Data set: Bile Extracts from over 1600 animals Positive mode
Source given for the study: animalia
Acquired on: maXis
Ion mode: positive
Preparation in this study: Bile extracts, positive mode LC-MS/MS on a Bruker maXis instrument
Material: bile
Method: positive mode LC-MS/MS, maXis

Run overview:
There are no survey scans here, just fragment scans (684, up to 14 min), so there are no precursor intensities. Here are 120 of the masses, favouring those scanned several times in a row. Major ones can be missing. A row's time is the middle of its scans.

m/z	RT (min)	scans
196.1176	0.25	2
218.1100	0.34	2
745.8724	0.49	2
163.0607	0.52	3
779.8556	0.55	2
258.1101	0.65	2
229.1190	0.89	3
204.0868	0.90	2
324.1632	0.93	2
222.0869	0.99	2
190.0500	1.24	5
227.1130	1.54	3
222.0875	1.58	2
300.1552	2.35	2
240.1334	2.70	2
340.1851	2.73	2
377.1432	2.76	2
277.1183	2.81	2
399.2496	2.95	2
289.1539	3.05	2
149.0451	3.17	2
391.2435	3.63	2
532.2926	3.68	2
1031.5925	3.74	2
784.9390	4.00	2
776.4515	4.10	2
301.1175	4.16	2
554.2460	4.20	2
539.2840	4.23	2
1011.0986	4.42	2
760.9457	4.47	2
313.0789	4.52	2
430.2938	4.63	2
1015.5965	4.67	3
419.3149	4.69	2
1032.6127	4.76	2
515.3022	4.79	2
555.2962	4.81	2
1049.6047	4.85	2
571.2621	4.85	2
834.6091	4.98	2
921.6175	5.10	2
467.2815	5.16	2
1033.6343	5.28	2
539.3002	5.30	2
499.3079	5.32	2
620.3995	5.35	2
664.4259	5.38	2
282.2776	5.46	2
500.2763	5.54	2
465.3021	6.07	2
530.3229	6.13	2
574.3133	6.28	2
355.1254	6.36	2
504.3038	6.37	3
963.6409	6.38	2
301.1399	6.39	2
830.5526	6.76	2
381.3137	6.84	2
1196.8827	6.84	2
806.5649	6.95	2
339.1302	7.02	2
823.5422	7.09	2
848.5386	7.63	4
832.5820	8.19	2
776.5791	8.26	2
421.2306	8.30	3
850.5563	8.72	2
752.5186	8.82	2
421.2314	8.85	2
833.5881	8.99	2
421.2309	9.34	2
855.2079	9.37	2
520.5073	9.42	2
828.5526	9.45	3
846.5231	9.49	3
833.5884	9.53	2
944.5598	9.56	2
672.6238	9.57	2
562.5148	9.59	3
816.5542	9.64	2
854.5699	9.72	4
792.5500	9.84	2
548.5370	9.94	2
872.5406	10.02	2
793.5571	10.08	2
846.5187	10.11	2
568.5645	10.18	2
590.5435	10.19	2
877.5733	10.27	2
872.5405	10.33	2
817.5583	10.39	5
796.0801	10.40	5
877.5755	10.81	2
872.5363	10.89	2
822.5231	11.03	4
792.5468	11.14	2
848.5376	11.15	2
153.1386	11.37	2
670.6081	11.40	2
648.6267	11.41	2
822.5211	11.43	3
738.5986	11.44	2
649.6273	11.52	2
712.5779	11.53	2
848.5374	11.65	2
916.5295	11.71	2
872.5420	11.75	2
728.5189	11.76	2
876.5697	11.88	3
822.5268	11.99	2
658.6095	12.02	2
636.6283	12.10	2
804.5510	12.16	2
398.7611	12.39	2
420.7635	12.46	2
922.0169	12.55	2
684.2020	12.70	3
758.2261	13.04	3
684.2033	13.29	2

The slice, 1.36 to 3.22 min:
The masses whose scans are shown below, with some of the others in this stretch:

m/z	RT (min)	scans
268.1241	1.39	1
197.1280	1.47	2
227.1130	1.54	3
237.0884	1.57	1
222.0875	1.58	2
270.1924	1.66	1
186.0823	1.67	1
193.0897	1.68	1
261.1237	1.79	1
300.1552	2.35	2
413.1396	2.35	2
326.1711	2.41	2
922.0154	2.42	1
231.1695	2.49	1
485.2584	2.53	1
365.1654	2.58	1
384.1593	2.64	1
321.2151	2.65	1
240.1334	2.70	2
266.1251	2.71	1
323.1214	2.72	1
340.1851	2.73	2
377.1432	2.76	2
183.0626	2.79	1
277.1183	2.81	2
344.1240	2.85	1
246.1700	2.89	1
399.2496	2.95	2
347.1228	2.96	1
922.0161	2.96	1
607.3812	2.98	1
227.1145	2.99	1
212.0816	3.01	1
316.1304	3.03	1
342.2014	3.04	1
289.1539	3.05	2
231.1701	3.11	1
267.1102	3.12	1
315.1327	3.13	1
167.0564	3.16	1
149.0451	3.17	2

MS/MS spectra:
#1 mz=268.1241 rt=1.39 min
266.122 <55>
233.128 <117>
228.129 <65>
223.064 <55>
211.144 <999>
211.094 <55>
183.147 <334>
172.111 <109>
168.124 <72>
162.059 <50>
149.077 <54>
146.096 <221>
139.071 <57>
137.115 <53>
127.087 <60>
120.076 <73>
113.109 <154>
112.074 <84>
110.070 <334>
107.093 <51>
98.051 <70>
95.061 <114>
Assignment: Fragments with one fitting formula: 113.109 C6H13N2+, 95.061 C5H7N2+. No formula scored well. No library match.

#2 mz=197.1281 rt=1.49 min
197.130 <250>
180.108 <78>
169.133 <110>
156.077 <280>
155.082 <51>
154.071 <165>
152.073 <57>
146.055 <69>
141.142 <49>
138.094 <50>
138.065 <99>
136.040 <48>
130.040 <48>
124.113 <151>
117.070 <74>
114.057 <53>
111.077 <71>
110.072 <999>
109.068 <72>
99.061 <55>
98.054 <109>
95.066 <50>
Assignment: Best ion formula, uncertain: C10H17N2O2+.
Assigned peaks: 197.130: C10H17N2O2+ (precursor) | 169.133: C9H17N2O+ | 155.082: C7H11N2O2+ | 124.113: C8H14N+ | 117.070: C9H9+

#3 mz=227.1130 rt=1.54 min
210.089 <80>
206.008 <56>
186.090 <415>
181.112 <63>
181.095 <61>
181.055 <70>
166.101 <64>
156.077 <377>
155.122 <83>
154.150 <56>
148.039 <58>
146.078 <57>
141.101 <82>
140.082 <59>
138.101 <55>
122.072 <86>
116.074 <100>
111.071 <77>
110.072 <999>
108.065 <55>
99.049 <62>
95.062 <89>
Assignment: The ion is C9H15N4O3+.
Assigned peaks: 210.089: C9H12N3O3+ | 156.077: C6H10N3O2+ | 148.039: C8H6NO2+ | 141.101: C7H13N2O+ | 140.082: C6H10N3O+ | 138.101: C7H12N3+ | 122.072: C6H8N3+ | 110.072: C5H8N3+ | 108.065: C3H10NO3+ | 95.062: C5H7N2+

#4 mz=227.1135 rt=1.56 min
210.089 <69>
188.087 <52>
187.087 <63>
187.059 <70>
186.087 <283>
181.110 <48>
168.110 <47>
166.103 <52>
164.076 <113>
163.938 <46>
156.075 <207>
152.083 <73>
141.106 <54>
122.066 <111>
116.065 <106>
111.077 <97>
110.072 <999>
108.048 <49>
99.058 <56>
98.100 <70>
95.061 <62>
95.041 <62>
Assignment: Ion C9H15N4O3+, likely [M+H]+ of C9H14N4O3; structure open.
Assigned peaks: 210.089: C9H12N3O3+ | 186.087: C7H12N3O3+ | 181.110: C8H13N4O+ | 152.083: C7H10N3O+ | 110.072: C5H8N3+ | 95.061: C5H7N2+
Candidates for C9H14N4O3 [M+H]+, with the chance of each: 23% NCCC(=O)NC(Cc1ncc[nH]1)C(=O)O | 22% Carnosine, NCCC(=O)NC(Cc1cnc[nH]1)C(=O)O | 6% Alanylhistidine, CC(N)C(=O)NC(Cc1cnc[nH]1)C(=O)O | 49% other

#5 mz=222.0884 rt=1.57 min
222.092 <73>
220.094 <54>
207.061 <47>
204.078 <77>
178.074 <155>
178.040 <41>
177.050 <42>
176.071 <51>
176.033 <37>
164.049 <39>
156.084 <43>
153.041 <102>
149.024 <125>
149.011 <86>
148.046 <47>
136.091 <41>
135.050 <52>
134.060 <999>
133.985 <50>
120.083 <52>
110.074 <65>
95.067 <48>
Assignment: Candidate ion formulas, none certain: C15H12NO+ 0.67; C10H12N3O3+ 0.17. The first would be C15H11NO as [M+H]+. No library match.

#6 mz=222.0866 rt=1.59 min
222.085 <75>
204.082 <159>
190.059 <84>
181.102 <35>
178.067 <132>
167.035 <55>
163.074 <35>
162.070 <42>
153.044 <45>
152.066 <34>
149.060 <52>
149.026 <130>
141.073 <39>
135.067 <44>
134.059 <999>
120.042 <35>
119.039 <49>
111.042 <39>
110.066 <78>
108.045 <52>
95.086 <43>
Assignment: Best ion formula, uncertain: C10H12N3O3+. The call may need more than this one scan.
Assigned peaks: 222.085: C10H12N3O3+ (precursor) | 190.059: C9H8N3O2+ | 149.060: C9H9O2+ | 134.059: C8H8NO+ | 108.045: C6H6NO+ | 95.086: C7H11+

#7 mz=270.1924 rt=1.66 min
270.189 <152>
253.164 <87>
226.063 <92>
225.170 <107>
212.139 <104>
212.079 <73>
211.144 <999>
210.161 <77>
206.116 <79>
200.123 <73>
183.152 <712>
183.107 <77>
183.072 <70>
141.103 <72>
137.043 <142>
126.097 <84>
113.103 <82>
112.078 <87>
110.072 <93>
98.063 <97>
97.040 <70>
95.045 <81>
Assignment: Best ion formula, uncertain: C12H24N5O2+.
Assigned peaks: 253.164: C12H21N4O2+ | 225.170: C11H21N4O+ | 212.139: C10H18N3O2+ | 211.144: C11H19N2O2+ | 210.161: C11H20N3O+ | 141.103: C7H13N2O+ | 110.072: C5H8N3+ | 97.040: C4H5N2O+
Candidates for C12H23N5O2 [M+H]+, with the chance of each: 40% cyclo(L-Leu-Arg), CC(C)CC1NC(=O)C(CCCNC(=N)N)NC1=O | 60% other

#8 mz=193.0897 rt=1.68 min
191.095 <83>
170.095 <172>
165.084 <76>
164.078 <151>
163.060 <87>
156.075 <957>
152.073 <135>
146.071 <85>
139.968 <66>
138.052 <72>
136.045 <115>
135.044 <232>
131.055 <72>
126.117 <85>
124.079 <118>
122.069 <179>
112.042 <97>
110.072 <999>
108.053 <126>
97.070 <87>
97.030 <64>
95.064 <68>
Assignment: No formula scored well. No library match.

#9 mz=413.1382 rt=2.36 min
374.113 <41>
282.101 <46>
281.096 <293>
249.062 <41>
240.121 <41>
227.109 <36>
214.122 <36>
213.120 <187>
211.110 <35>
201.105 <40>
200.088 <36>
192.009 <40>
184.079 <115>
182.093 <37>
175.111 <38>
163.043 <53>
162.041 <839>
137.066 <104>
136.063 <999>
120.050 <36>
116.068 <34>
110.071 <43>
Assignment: Formula C15H20N6O8, ion [M+H]+. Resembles N6-Threonylcarbamoyladenosine (CC(O)C(NC(=O)Nc1ncnc2c1ncn2C1OC(CO)C(O)C1O)C(=O)O) but not peak for peak; possibly an isomer.
Assigned peaks: 162.041: C6H4N5O+ | 136.063: C5H6N5+

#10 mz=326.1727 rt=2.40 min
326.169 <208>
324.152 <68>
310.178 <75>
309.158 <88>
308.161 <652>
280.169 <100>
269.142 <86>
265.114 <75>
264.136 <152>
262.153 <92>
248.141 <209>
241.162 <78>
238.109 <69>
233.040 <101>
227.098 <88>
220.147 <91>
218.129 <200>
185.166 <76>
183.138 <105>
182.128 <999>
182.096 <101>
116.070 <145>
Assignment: Neutral losses: H2O to 308.161. Fragments with one fitting formula: 116.070 C5H10NO2+. Candidate ion formulas, none certain: C12H28N3O5S+ 0.20; C15H24N3O5+ 0.10. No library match.

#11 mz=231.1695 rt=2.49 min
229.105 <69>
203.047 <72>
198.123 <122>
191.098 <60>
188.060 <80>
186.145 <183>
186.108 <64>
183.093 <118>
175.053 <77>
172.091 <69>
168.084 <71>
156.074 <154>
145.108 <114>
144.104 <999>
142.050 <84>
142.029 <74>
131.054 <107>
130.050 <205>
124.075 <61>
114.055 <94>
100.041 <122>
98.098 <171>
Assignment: Fragments with one fitting formula: 114.055 C5H8NO2+, 98.098 C6H12N+. No formula scored well. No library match.

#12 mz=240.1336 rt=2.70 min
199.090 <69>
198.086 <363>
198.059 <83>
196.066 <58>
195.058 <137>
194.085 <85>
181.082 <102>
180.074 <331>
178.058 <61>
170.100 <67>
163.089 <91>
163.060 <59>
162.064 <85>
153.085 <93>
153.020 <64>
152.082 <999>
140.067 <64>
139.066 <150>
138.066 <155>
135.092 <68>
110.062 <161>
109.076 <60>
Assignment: Best ion formula, uncertain: C11H18N3O3+.
Assigned peaks: 198.086: C8H12N3O3+ | 152.082: C7H10N3O+ | 138.066: C6H8N3O+ | 135.092: C8H11N2+ | 109.076: C6H9N2+

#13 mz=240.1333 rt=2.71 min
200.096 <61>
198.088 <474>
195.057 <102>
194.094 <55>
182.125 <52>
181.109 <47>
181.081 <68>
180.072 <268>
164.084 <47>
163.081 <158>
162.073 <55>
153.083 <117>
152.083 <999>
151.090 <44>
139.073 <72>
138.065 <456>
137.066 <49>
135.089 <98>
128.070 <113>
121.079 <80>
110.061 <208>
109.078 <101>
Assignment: Neutral losses: C3H6 to 198.088. Candidate ion formulas, none certain: C11H18N3O3+ 0.18. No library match.

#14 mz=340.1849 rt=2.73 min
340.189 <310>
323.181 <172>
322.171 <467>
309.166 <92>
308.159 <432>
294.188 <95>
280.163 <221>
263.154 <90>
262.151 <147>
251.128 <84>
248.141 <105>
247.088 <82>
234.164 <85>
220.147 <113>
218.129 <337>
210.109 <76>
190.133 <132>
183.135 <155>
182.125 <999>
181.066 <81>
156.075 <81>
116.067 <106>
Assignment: Neutral losses: CH4O to 308.159, C2H4O2 to 280.163. No formula scored well. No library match.

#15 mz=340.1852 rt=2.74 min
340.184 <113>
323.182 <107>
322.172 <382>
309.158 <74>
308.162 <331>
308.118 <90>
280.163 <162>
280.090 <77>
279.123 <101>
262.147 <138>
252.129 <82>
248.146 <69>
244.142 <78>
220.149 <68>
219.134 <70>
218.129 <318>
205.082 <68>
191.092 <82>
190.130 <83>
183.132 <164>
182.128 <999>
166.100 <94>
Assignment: Neutral losses: CH4O to 308.162, C2H4O2 to 280.163. No formula scored well. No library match.

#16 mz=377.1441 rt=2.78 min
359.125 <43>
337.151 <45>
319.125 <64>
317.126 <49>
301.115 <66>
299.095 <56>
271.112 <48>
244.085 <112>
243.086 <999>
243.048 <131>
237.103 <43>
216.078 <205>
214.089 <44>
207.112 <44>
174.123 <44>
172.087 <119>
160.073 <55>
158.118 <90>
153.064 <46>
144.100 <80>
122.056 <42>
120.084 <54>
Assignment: Tentatively Riboflavin, Cc1cc2nc3c(=O)[nH]c(=O)nc-3n(CC(O)C(O)C(O)CO)c2cc1C (C17H20N4O6, [M+H]+).
Assigned peaks: 319.125: C16H19N2O5+ | 317.126: C15H17N4O4+ | 299.095: C11H15N4O6+ | 244.085: C16H10N3+ | 237.103: C15H13N2O+ | 207.112: C11H15N2O2+ | 174.123: C7H16N3O2+ | 172.087: C10H10N3+ | 158.118: C8H16NO2+
Candidates for C17H20N4O6 [M+H]+, with the chance of each: 58% Riboflavin, Cc1cc2nc3c(=O)[nH]c(=O)nc-3n(CC(O)C(O)C(O)CO)c2cc1C | 11% Cc1ccc2c(nc3c(=O)[nH]c(=O)nc-3n2CC(O)C(O)C(O)CO)c1C | 4% Cc1cc2nc3[nH]c(=O)n(CC(O)C(O)C(O)CO)c(=O)c3nc2cc1C | 27% other

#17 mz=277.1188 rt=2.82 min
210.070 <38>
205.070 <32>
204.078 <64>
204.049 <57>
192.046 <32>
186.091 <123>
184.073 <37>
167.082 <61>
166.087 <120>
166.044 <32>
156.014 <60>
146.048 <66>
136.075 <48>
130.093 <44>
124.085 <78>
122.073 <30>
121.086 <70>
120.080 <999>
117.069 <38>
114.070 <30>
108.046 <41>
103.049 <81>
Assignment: Best ion formula, uncertain: C14H17N2O4+.
Assigned peaks: 186.091: C12H12NO+ | 167.082: C8H11N2O2+ | 166.087: C9H12NO2+ | 136.075: C8H10NO+ | 120.080: C8H10N+ | 108.046: C6H6NO+ | 103.049: C3H7N2O2+

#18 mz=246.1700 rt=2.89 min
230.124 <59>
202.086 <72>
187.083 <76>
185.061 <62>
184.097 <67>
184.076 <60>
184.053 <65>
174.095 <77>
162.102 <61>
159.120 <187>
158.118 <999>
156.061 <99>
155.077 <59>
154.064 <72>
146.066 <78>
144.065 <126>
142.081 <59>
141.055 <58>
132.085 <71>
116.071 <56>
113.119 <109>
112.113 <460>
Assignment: Best ion formula, uncertain: C12H24NO4+.
Assigned peaks: 184.097: C9H14NO3+ | 158.118: C8H16NO2+ | 144.065: C6H10NO3+ | 116.071: C5H10NO2+ | 112.113: C7H14N+

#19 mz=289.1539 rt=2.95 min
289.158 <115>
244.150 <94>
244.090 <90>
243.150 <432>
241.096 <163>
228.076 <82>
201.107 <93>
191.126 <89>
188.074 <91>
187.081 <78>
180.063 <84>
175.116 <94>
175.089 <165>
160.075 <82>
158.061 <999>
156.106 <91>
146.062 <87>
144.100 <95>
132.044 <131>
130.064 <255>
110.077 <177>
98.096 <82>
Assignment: Ion C16H21N2O3+, likely [M+H]+ of C16H20N2O3; structure open.
Assigned peaks: 289.158: C16H21N2O3+ (precursor) | 243.150: C15H19N2O+ | 241.096: C14H13N2O2+ | 160.075: C10H10NO+ | 158.061: C10H8NO+ | 144.100: C7H14NO2+ | 132.044: C8H6NO+ | 130.064: C9H8N+ | 98.096: C6H12N+

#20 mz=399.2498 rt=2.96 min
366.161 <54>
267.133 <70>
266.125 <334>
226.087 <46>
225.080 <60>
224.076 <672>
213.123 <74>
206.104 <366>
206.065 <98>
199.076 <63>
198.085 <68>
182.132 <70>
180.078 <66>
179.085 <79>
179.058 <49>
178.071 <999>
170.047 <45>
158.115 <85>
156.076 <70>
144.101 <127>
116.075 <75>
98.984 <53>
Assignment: Best ion formula, uncertain: C18H40O7P+. A better scan would help confirm this. Some main peaks are unassigned, so the spectrum may be mixed.

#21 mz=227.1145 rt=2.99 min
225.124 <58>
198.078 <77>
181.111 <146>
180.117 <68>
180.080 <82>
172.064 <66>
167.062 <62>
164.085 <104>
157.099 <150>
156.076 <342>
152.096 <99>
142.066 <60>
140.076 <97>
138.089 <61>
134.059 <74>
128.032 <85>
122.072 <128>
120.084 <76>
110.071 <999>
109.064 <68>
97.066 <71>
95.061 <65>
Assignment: Tentatively Carnosine, NCCC(=O)NC(Cc1cnc[nH]1)C(=O)O or a related isomer (C9H14N4O3, [M+H]+).
Assigned peaks: 156.076: C6H10N3O2+ | 138.089: C3H12N3O3+ | 122.072: C6H8N3+ | 110.071: C5H8N3+ | 109.064: C7H9O+ | 97.066: C6H9O+ | 95.061: C5H7N2+
Candidates for C9H14N4O3 [M+H]+, with the chance of each: 38% Carnosine, NCCC(=O)NC(Cc1cnc[nH]1)C(=O)O | 16% Alanylhistidine, CC(N)C(=O)NC(Cc1cnc[nH]1)C(=O)O | 4% CNCC(=O)NC(Cc1cnc[nH]1)C(=O)O | 42% other

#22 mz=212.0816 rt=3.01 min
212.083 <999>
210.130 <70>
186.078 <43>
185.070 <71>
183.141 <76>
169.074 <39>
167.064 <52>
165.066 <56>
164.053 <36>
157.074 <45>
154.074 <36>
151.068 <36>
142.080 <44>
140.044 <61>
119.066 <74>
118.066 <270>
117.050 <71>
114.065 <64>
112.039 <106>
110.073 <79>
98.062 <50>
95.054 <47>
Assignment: Neutral losses: HCN to 185.070. Fragments with one fitting formula: 114.065 C4H8N3O+. No formula scored well. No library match.

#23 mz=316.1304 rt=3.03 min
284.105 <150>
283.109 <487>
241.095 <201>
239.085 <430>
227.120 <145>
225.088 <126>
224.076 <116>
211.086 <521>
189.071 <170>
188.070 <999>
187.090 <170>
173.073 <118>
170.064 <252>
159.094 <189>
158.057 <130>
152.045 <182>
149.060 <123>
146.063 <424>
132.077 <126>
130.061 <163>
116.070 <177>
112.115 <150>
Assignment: Neutral losses: CH4O to 284.105, C5H7NO3 to 187.090. Fragments with one fitting formula: 116.070 C5H10NO2+. No formula scored well. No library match.

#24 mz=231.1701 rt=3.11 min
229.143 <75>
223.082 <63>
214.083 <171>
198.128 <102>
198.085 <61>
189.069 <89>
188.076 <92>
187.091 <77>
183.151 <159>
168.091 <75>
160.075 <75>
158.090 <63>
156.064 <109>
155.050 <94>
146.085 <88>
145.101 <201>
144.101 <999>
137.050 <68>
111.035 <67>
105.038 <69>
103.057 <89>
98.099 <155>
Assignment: Candidate ion formulas, none certain: C11H23N2O3+ 0.13. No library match.

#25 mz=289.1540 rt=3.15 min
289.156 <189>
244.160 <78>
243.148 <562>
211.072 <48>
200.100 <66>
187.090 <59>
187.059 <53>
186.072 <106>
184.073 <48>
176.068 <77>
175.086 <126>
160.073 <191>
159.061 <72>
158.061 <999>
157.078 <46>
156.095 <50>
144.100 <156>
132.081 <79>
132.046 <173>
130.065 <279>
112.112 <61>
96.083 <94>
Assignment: Ion C16H21N2O3+, likely [M+H]+ of C16H20N2O3; structure open. A better scan would help confirm this.
Assigned peaks: 289.156: C16H21N2O3+ (precursor) | 243.148: C15H19N2O+ | 175.086: C10H11N2O+ | 158.061: C10H8NO+ | 132.081: C9H10N+ | 132.046: C8H6NO+ | 130.065: C9H8N+ | 112.112: C7H14N+
Candidates for C16H20N2O3 [M+H]+, with the chance of each: 16% CC(C)CC1NC(C(=O)O)CC12C(=O)Nc1ccccc12 (in silico) | 84% other

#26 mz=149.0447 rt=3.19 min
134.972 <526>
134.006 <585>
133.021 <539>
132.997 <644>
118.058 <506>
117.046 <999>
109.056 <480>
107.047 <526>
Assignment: Best ion formula, uncertain: C5H9O5+. A better scan would help confirm this. Some main peaks are unassigned, so the spectrum may be mixed.

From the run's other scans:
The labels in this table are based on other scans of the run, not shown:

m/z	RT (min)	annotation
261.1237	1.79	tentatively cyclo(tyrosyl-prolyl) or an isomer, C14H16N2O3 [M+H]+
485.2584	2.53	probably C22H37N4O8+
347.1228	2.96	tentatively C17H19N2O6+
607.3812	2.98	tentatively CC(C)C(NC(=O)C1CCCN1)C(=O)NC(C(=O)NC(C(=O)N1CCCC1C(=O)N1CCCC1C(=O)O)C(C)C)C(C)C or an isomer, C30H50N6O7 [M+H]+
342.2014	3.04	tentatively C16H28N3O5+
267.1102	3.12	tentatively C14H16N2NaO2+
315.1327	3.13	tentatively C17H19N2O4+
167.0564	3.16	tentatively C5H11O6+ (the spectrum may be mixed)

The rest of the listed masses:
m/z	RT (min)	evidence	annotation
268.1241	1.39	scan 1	unassigned
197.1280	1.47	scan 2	tentatively C10H17N2O2+
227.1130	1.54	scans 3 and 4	probably C9H14N4O3 [M+H]+
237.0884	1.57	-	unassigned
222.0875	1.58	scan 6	tentatively C10H12N3O3+
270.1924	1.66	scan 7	tentatively C12H24N5O2+
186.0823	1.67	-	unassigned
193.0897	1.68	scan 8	unassigned
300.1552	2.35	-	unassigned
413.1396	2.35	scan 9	tentatively N6-Threonylcarbamoyladenosine or an isomer, C15H20N6O8 [M+H]+
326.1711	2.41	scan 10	unassigned
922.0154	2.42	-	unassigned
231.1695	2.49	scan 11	unassigned
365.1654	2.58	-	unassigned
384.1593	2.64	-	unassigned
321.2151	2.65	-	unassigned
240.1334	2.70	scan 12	tentatively C11H18N3O3+
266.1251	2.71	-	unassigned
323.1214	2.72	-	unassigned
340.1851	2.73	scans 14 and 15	unassigned
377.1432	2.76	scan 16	tentatively Riboflavin, C17H20N4O6 [M+H]+
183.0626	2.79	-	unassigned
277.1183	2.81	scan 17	tentatively C14H17N2O4+
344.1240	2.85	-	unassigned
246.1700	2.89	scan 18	tentatively C12H24NO4+
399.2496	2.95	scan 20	tentatively C18H40O7P+ (the spectrum may be mixed)
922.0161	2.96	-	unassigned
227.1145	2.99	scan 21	tentatively Carnosine or an isomer, C9H14N4O3 [M+H]+
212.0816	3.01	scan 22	unassigned
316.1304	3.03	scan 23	unassigned
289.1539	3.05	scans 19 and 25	probably C16H20N2O3 [M+H]+
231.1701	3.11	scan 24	unassigned
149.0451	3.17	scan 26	tentatively C5H9O5+ (the spectrum may be mixed)